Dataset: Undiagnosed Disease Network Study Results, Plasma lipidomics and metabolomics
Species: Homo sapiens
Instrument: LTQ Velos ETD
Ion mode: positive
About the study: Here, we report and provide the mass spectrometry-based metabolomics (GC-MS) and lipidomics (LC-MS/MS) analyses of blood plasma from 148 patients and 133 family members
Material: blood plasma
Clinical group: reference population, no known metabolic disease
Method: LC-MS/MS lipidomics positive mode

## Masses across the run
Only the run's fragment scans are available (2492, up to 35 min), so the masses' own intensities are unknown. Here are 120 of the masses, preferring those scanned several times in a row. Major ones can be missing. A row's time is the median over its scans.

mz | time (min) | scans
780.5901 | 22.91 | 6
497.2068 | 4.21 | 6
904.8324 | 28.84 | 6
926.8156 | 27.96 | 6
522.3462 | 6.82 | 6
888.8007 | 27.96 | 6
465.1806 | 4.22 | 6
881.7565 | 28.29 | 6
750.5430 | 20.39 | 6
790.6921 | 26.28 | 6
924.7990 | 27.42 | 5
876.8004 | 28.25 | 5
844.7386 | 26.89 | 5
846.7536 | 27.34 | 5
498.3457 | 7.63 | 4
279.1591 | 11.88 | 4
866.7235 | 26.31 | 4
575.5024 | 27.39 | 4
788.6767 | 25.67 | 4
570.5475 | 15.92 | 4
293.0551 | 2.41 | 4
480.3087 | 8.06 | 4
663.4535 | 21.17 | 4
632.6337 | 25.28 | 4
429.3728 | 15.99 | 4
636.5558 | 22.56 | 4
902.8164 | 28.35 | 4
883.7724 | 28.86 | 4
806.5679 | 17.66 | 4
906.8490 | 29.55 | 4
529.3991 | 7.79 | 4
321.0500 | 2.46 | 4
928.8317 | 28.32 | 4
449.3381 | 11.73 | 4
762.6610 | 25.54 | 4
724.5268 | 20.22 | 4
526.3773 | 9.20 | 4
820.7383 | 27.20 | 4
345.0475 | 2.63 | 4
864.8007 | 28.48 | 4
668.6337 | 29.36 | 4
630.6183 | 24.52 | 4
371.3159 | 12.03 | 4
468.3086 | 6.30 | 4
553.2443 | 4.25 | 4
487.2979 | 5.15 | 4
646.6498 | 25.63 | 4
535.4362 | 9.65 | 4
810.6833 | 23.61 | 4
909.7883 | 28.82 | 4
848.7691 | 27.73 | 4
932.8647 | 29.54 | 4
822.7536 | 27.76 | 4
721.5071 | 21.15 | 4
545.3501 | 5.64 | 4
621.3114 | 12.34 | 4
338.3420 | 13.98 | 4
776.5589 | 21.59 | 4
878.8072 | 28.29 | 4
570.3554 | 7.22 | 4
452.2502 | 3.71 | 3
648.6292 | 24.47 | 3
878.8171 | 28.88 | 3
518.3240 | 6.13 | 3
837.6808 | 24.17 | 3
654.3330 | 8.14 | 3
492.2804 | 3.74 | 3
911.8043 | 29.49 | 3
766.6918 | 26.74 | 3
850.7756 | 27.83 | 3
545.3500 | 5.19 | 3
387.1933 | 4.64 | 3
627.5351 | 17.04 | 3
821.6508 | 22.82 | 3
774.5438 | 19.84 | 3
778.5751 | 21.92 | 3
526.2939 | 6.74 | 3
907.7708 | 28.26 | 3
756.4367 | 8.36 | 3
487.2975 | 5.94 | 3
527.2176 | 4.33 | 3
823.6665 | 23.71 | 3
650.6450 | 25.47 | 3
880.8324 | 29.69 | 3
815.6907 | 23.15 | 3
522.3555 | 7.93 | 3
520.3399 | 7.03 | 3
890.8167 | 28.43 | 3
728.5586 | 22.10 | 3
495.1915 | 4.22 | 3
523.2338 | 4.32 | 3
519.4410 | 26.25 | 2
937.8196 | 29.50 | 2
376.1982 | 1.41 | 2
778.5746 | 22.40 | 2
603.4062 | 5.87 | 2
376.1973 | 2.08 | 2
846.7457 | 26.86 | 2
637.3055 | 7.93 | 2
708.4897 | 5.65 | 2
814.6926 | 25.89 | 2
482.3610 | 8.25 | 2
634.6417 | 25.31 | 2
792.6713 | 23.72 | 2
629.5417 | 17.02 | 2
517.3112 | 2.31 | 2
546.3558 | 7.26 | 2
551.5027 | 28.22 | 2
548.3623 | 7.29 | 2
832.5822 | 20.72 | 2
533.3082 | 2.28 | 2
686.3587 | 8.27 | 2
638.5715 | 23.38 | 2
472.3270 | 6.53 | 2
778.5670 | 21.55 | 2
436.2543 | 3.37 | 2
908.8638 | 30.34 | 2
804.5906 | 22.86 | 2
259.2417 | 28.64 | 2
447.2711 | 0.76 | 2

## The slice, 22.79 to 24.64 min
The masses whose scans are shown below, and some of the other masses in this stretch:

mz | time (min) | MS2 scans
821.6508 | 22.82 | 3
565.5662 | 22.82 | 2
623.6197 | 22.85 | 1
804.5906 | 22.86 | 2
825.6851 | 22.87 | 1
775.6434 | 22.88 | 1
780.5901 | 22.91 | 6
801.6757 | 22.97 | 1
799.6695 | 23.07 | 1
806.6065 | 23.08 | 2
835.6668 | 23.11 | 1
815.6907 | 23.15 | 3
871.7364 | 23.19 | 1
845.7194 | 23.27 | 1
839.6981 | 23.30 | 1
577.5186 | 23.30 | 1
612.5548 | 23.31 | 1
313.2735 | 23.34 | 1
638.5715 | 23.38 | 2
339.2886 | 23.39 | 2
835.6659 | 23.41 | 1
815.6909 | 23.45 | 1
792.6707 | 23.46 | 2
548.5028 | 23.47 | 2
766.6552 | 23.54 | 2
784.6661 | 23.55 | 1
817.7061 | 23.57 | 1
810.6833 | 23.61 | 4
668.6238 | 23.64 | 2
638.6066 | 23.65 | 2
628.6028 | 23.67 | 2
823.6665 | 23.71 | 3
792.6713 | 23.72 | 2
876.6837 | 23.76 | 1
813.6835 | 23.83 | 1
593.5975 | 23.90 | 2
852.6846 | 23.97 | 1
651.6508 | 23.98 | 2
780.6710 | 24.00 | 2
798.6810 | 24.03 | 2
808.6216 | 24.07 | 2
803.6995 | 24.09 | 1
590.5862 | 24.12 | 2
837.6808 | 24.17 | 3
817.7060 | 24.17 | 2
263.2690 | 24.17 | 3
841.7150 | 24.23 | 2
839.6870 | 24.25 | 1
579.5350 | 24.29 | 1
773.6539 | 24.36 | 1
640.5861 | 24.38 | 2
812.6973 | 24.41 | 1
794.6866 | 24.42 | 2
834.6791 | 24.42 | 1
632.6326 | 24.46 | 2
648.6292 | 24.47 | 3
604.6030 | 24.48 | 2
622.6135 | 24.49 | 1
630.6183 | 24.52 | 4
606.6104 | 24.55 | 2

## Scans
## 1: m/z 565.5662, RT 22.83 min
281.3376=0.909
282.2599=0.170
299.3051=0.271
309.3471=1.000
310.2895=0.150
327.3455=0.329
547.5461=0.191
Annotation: The ion is C36H73N2O2+. This scan alone may not settle the call. Much of the strong signal is not assigned to this ion.

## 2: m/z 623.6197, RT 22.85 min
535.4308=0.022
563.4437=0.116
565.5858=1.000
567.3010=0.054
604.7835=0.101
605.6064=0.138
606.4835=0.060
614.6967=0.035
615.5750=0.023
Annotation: Reads as inorganic or metal-containing ion. This scan alone may not settle the call.

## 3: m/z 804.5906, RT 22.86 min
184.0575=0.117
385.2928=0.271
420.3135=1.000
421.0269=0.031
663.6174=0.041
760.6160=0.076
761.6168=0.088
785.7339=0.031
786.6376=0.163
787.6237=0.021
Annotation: The ion is C47H83NO7P+. This scan alone may not settle the call.

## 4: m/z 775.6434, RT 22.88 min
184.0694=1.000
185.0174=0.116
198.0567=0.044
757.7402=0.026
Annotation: Best ion formula, uncertain: C44H89NO7P+. The selected precursor is its M+1 isotope peak.

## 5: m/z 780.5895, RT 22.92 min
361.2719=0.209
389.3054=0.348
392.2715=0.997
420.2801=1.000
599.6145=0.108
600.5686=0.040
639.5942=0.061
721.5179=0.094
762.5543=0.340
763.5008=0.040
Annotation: Best ion formula, uncertain: C45H83NO7P+. Likely class: Glycerophospholipids.
Peaks:
  389.3054 C25H41O3+
  599.6145 C42H79O+
  721.5179 C42H74O7P+ (loss of C3H9N)
  762.5543 C45H79O7P+•

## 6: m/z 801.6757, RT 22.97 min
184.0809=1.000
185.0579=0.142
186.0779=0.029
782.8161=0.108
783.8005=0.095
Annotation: Best ion formula, uncertain: C46H92N2O6P+. The selected precursor is its M+2 isotope peak.

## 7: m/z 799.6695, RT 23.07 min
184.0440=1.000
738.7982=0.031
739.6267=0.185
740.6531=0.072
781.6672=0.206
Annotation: C46H92N2O6P+; most likely C46H91N2O6P as [M+H]+. No structure assigned. This scan alone may not settle the call.

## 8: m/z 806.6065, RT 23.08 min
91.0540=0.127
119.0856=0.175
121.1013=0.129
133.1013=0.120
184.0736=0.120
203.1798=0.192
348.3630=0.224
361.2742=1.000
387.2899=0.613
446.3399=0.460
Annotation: The ion is C47H85NO7P+. Likely class: Glycerophospholipids.
Peaks:
  91.0540 C7H7+
  119.0856 C9H11+
  121.1013 C9H13+
  133.1013 C10H13+
  184.0736 C5H15NO4P+
  203.1798 C15H23+
  348.3630 C24H46N+
  361.2742 C23H37O3+
  387.2899 C25H39O3+
  446.3399 C24H49NO4P+

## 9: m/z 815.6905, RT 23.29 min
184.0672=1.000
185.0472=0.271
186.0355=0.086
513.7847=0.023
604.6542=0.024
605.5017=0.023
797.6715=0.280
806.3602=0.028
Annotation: Best ion formula, uncertain: C47H94N2O6P+. The selected precursor is its M+2 isotope peak.

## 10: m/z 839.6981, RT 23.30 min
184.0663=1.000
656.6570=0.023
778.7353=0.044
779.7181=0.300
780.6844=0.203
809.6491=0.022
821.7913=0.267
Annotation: Best ion formula, uncertain: C49H96N2O6P+. This scan alone may not settle the call.

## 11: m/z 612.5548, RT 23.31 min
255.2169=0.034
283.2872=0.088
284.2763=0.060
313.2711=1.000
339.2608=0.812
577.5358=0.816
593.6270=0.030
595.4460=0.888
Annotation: Best ion formula, uncertain: C37H74NO5+.

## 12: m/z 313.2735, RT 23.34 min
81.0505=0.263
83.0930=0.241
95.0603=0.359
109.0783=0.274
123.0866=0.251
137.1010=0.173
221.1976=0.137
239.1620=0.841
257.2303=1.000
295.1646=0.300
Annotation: Low-mass fragments fit 95.0603 C5H7N2+.

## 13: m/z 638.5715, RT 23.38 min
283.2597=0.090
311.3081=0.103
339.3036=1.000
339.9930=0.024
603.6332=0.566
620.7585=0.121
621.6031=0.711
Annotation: Best ion formula, uncertain: C39H76NO5+. This scan alone may not settle the call. Much of the strong signal is not assigned to this ion.

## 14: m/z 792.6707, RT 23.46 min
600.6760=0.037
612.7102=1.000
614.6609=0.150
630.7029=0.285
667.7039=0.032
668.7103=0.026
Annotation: The ion is C48H90NO7+. This scan alone may not settle the call. Much of the strong signal is not assigned to this ion.

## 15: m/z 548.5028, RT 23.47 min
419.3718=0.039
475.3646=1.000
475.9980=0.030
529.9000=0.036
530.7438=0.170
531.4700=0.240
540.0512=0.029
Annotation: The ion is C35H66NO3+. This scan alone may not settle the call. Much of the strong signal is not assigned to this ion.

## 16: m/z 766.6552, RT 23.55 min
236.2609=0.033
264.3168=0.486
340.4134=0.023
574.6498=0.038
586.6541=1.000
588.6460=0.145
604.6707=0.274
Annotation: The ion is C46H88NO7+. This scan alone may not settle the call.

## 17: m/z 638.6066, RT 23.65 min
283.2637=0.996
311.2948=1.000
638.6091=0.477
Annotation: Best ion formula, uncertain: C40H80NO4+.
Peaks:
  283.2637 C18H35O2+
  311.2948 C20H39O2+
  638.6091 precursor

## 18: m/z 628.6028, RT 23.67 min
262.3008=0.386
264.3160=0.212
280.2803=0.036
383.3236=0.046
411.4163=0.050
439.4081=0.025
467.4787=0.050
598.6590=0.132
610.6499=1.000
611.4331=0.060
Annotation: The ion is C42H78NO2+. This scan alone may not settle the call. Much of the strong signal is not assigned to this ion.

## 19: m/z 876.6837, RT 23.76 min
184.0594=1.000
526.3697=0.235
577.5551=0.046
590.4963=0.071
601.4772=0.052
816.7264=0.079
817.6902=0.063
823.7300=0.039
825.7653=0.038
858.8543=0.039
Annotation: Best ion formula, uncertain: C52H95NO7P+. This scan alone may not settle the call.

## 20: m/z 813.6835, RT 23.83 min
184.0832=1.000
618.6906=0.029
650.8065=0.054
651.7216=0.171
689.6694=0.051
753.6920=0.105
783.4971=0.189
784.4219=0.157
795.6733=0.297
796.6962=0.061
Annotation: The ion is C47H94N2O6P+. This scan alone may not settle the call.

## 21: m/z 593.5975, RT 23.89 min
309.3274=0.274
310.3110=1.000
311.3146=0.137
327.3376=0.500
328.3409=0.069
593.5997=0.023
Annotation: [M+H]+ of C38H76N2O2; probably CCCCCCCCCCCCCCCCCC(=O)NCCNC(=O)CCCCCCCCCCCCCCCCC or a near isomer. Likely class: Fatty Acyls.
Peaks:
  309.3274 C20H41N2+
  310.3110 C20H40NO+
  327.3376 C20H43N2O+
  593.5997 precursor

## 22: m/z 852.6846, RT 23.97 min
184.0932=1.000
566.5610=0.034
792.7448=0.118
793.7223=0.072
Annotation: Best ion formula, uncertain: C50H95NO7P+. This scan alone may not settle the call.

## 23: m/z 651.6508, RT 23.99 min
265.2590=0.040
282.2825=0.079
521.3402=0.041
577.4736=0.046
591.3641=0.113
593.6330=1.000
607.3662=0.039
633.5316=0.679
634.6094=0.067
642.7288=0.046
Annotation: Reads as inorganic or metal-containing ion. This scan alone may not settle the call.

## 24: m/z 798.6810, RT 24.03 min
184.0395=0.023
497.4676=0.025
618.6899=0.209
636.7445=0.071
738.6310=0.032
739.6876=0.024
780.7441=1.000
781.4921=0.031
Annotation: Best ion formula, uncertain: C47H92NO8+. This scan alone may not settle the call. Much of the strong signal is not assigned to this ion.

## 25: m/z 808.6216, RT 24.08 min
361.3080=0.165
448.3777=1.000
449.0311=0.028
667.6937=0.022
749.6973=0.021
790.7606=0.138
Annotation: The ion is C47H87NO7P+. Likely class: Glycerophospholipids. This scan alone may not settle the call.
Peaks:
  448.3777 C28H50NO3+

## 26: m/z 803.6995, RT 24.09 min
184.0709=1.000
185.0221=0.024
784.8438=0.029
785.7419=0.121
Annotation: The ion is C46H96N2O6P+. Much of the strong signal is not assigned to this ion.

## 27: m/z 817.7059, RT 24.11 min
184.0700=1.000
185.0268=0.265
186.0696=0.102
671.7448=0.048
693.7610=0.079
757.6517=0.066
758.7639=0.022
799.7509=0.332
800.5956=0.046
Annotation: Best ion formula, uncertain: C47H96N2O6P+. The selected precursor is its M+2 isotope peak.

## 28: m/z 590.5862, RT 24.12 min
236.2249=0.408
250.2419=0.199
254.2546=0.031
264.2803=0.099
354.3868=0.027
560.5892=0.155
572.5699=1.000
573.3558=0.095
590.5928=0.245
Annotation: The ion is C39H76NO2+. This scan alone may not settle the call.

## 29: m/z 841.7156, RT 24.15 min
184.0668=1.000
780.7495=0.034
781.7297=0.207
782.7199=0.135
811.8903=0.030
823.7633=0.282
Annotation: Best ion formula, uncertain: C49H98N2O6P+. This scan alone may not settle the call. Much of the strong signal is not assigned to this ion.

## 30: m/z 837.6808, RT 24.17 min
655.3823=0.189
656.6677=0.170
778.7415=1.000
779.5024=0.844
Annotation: The ion is C47H95N2NaO6P+. This scan alone may not settle the call. Much of the strong signal is not assigned to this ion.

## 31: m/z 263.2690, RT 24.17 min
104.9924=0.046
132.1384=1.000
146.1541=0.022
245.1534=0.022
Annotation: Best ion formula, uncertain: C14H35N2O2+.
Peaks:
  132.1384 C7H18NO+

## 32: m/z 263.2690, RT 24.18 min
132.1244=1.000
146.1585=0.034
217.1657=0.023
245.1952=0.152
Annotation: Best ion formula, uncertain: C14H35N2O2+. This scan alone may not settle the call.

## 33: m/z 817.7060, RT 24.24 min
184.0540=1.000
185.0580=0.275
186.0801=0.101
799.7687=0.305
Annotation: Best ion formula, uncertain: C47H96N2O6P+. The selected precursor is its M+2 isotope peak.

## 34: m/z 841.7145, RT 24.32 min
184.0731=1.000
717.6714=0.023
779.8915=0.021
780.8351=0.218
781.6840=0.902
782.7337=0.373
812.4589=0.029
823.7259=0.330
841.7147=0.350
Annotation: Fragments are those of a sphingomyelin. Mass fits SM 44:2;O2, C49H97N2O6P, as [M+H]+. Sum composition; the individual chains are not resolved.
Peaks:
  184.0731 C5H15NO4P+
  781.6840 C48H94O5P+ (loss of CH4N2O)
  841.7147 precursor

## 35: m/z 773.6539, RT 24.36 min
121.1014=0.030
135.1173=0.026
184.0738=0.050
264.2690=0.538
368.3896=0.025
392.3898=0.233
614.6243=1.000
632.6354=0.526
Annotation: Probably PE-Cer 42:1;O2, C44H89N2O6P, as [M+H]+.
Peaks:
  184.0738 C5H15NO4P+
  264.2690 C18H34N+
  392.3898 C26H50NO+
  614.6243 C42H80NO+
  632.6354 C42H82NO2+

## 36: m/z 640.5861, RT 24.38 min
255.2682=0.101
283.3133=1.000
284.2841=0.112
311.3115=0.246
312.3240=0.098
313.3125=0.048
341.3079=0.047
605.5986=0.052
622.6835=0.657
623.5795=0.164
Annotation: Best ion formula, uncertain: C39H78NO5+. Much of the strong signal is not assigned to this ion.

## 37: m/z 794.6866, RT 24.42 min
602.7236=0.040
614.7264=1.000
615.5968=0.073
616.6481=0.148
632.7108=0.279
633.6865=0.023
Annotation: The ion is C48H92NO7+. This scan alone may not settle the call. Much of the strong signal is not assigned to this ion.

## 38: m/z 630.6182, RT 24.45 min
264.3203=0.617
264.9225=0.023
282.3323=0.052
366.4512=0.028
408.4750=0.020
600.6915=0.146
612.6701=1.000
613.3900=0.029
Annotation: The ion is C42H80NO2+. This scan alone may not settle the call. Much of the strong signal is not assigned to this ion.

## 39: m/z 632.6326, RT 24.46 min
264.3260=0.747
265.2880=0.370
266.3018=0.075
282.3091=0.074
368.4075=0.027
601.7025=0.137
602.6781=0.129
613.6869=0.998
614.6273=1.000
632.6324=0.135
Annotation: The ion is C42H82NO2+. This scan alone may not settle the call. Much of the strong signal is not assigned to this ion.

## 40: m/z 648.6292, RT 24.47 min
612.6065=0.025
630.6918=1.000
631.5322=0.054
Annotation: Best ion formula, uncertain: C42H82NO3+. Much of the strong signal is not assigned to this ion.

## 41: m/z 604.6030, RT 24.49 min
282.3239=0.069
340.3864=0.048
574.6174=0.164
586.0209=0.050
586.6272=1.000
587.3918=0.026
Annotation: Reads as inorganic or metal-containing ion.

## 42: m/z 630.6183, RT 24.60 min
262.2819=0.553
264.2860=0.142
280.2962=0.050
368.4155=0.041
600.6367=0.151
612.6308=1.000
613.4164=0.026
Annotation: The ion is C42H80NO2+. This scan alone may not settle the call. Much of the strong signal is not assigned to this ion.

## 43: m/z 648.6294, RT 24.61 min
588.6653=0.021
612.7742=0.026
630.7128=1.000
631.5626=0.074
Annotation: Best ion formula, uncertain: C42H82NO3+. Another ion of the same compound would help confirm this. Much of the strong signal is not assigned to this ion.

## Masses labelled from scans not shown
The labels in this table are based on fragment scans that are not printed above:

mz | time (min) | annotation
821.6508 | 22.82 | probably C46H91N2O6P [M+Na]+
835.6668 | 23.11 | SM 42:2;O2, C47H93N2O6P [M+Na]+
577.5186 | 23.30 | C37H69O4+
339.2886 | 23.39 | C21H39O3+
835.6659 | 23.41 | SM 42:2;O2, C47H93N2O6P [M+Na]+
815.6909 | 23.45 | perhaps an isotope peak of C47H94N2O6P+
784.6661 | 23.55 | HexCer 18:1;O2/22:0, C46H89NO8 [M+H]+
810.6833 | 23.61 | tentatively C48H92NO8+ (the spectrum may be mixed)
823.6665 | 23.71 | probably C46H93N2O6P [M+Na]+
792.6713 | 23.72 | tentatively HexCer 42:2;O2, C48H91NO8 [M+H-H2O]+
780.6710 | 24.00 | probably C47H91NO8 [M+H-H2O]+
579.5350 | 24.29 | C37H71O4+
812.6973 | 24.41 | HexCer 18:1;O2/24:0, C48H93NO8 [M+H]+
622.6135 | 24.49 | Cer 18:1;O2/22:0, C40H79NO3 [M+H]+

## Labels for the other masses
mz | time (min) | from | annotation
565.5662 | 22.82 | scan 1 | probably C36H73N2O2+ (the spectrum may be mixed)
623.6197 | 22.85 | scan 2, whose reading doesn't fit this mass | not assigned
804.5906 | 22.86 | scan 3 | probably C47H83NO7P+
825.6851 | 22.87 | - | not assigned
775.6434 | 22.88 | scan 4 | perhaps an isotope peak of C44H89NO7P+
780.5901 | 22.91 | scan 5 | tentatively C45H83NO7P+
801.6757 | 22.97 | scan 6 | perhaps an isotope peak of C46H92N2O6P+
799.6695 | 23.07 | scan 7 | probably C46H91N2O6P [M+H]+
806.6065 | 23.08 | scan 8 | C47H85NO7P+
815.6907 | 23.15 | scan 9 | perhaps an isotope peak of C47H94N2O6P+
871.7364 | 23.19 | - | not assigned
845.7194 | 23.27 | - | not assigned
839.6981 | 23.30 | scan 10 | tentatively C49H96N2O6P+
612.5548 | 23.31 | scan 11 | tentatively C37H74NO5+
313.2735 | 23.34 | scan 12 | not assigned
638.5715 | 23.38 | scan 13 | tentatively C39H76NO5+ (the spectrum may be mixed)
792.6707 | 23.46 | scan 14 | probably C48H90NO7+ (the spectrum may be mixed)
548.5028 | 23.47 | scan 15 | probably C35H66NO3+ (the spectrum may be mixed)
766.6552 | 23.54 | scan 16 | probably C46H88NO7+
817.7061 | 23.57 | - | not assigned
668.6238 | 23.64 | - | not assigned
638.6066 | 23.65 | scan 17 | tentatively C40H80NO4+
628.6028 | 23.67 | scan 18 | probably C42H78NO2+ (the spectrum may be mixed)
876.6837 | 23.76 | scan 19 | tentatively C52H95NO7P+
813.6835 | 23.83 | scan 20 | probably C47H94N2O6P+
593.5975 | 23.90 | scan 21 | likely CCCCCCCCCCCCCCCCCC(=O)NCCNC(=O)CCCCCCCCCCCCCCCCC or an isomer, C38H76N2O2 [M+H]+, usually a lab contaminant
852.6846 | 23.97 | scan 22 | tentatively C50H95NO7P+
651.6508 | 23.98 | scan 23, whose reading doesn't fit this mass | not assigned
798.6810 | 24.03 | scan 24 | tentatively C47H92NO8+ (the spectrum may be mixed)
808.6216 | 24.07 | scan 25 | probably C47H87NO7P+
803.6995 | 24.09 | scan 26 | probably C46H96N2O6P+ (the spectrum may be mixed)
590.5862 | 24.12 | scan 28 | probably C39H76NO2+
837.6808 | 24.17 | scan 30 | probably C47H95N2NaO6P+ (the spectrum may be mixed)
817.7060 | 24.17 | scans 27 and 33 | perhaps an isotope peak of C47H96N2O6P+
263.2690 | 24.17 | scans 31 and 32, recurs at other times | tentatively C14H35N2O2+ (perhaps background, or a peak's tail)
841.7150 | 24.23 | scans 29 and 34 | SM 44:2;O2, C49H97N2O6P [M+H]+
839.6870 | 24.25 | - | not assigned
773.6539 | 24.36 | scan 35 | likely PE-Cer 42:1;O2, C44H89N2O6P [M+H]+
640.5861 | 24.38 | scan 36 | tentatively C39H78NO5+ (the spectrum may be mixed)
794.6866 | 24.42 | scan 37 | probably C48H92NO7+ (the spectrum may be mixed)
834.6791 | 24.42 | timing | probably [M+Na]+ of the molecule that gives 812.6973 (HexCer 18:1;O2/24:0)
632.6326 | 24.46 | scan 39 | probably C42H82NO2+ (the spectrum may be mixed)
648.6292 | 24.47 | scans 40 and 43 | tentatively C42H82NO3+ (the spectrum may be mixed)
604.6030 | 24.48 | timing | probably [M+H-H2O]+ of the molecule that gives 622.6135 (Cer 18:1;O2/22:0)
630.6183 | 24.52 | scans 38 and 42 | probably C42H80NO2+ (the spectrum may be mixed)
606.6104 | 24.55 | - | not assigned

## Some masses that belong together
- At 24.41 min, 2 masses probably come from one molecule, HexCer 18:1;O2/24:0 (C48H93NO8): 812.6973 [M+H]+ and 834.6791 [M+Na]+.
- At 24.49 min, 2 masses probably come from one molecule, Cer 18:1;O2/22:0 (C40H79NO3): 622.6135 [M+H]+ and 604.6030 [M+H-H2O]+.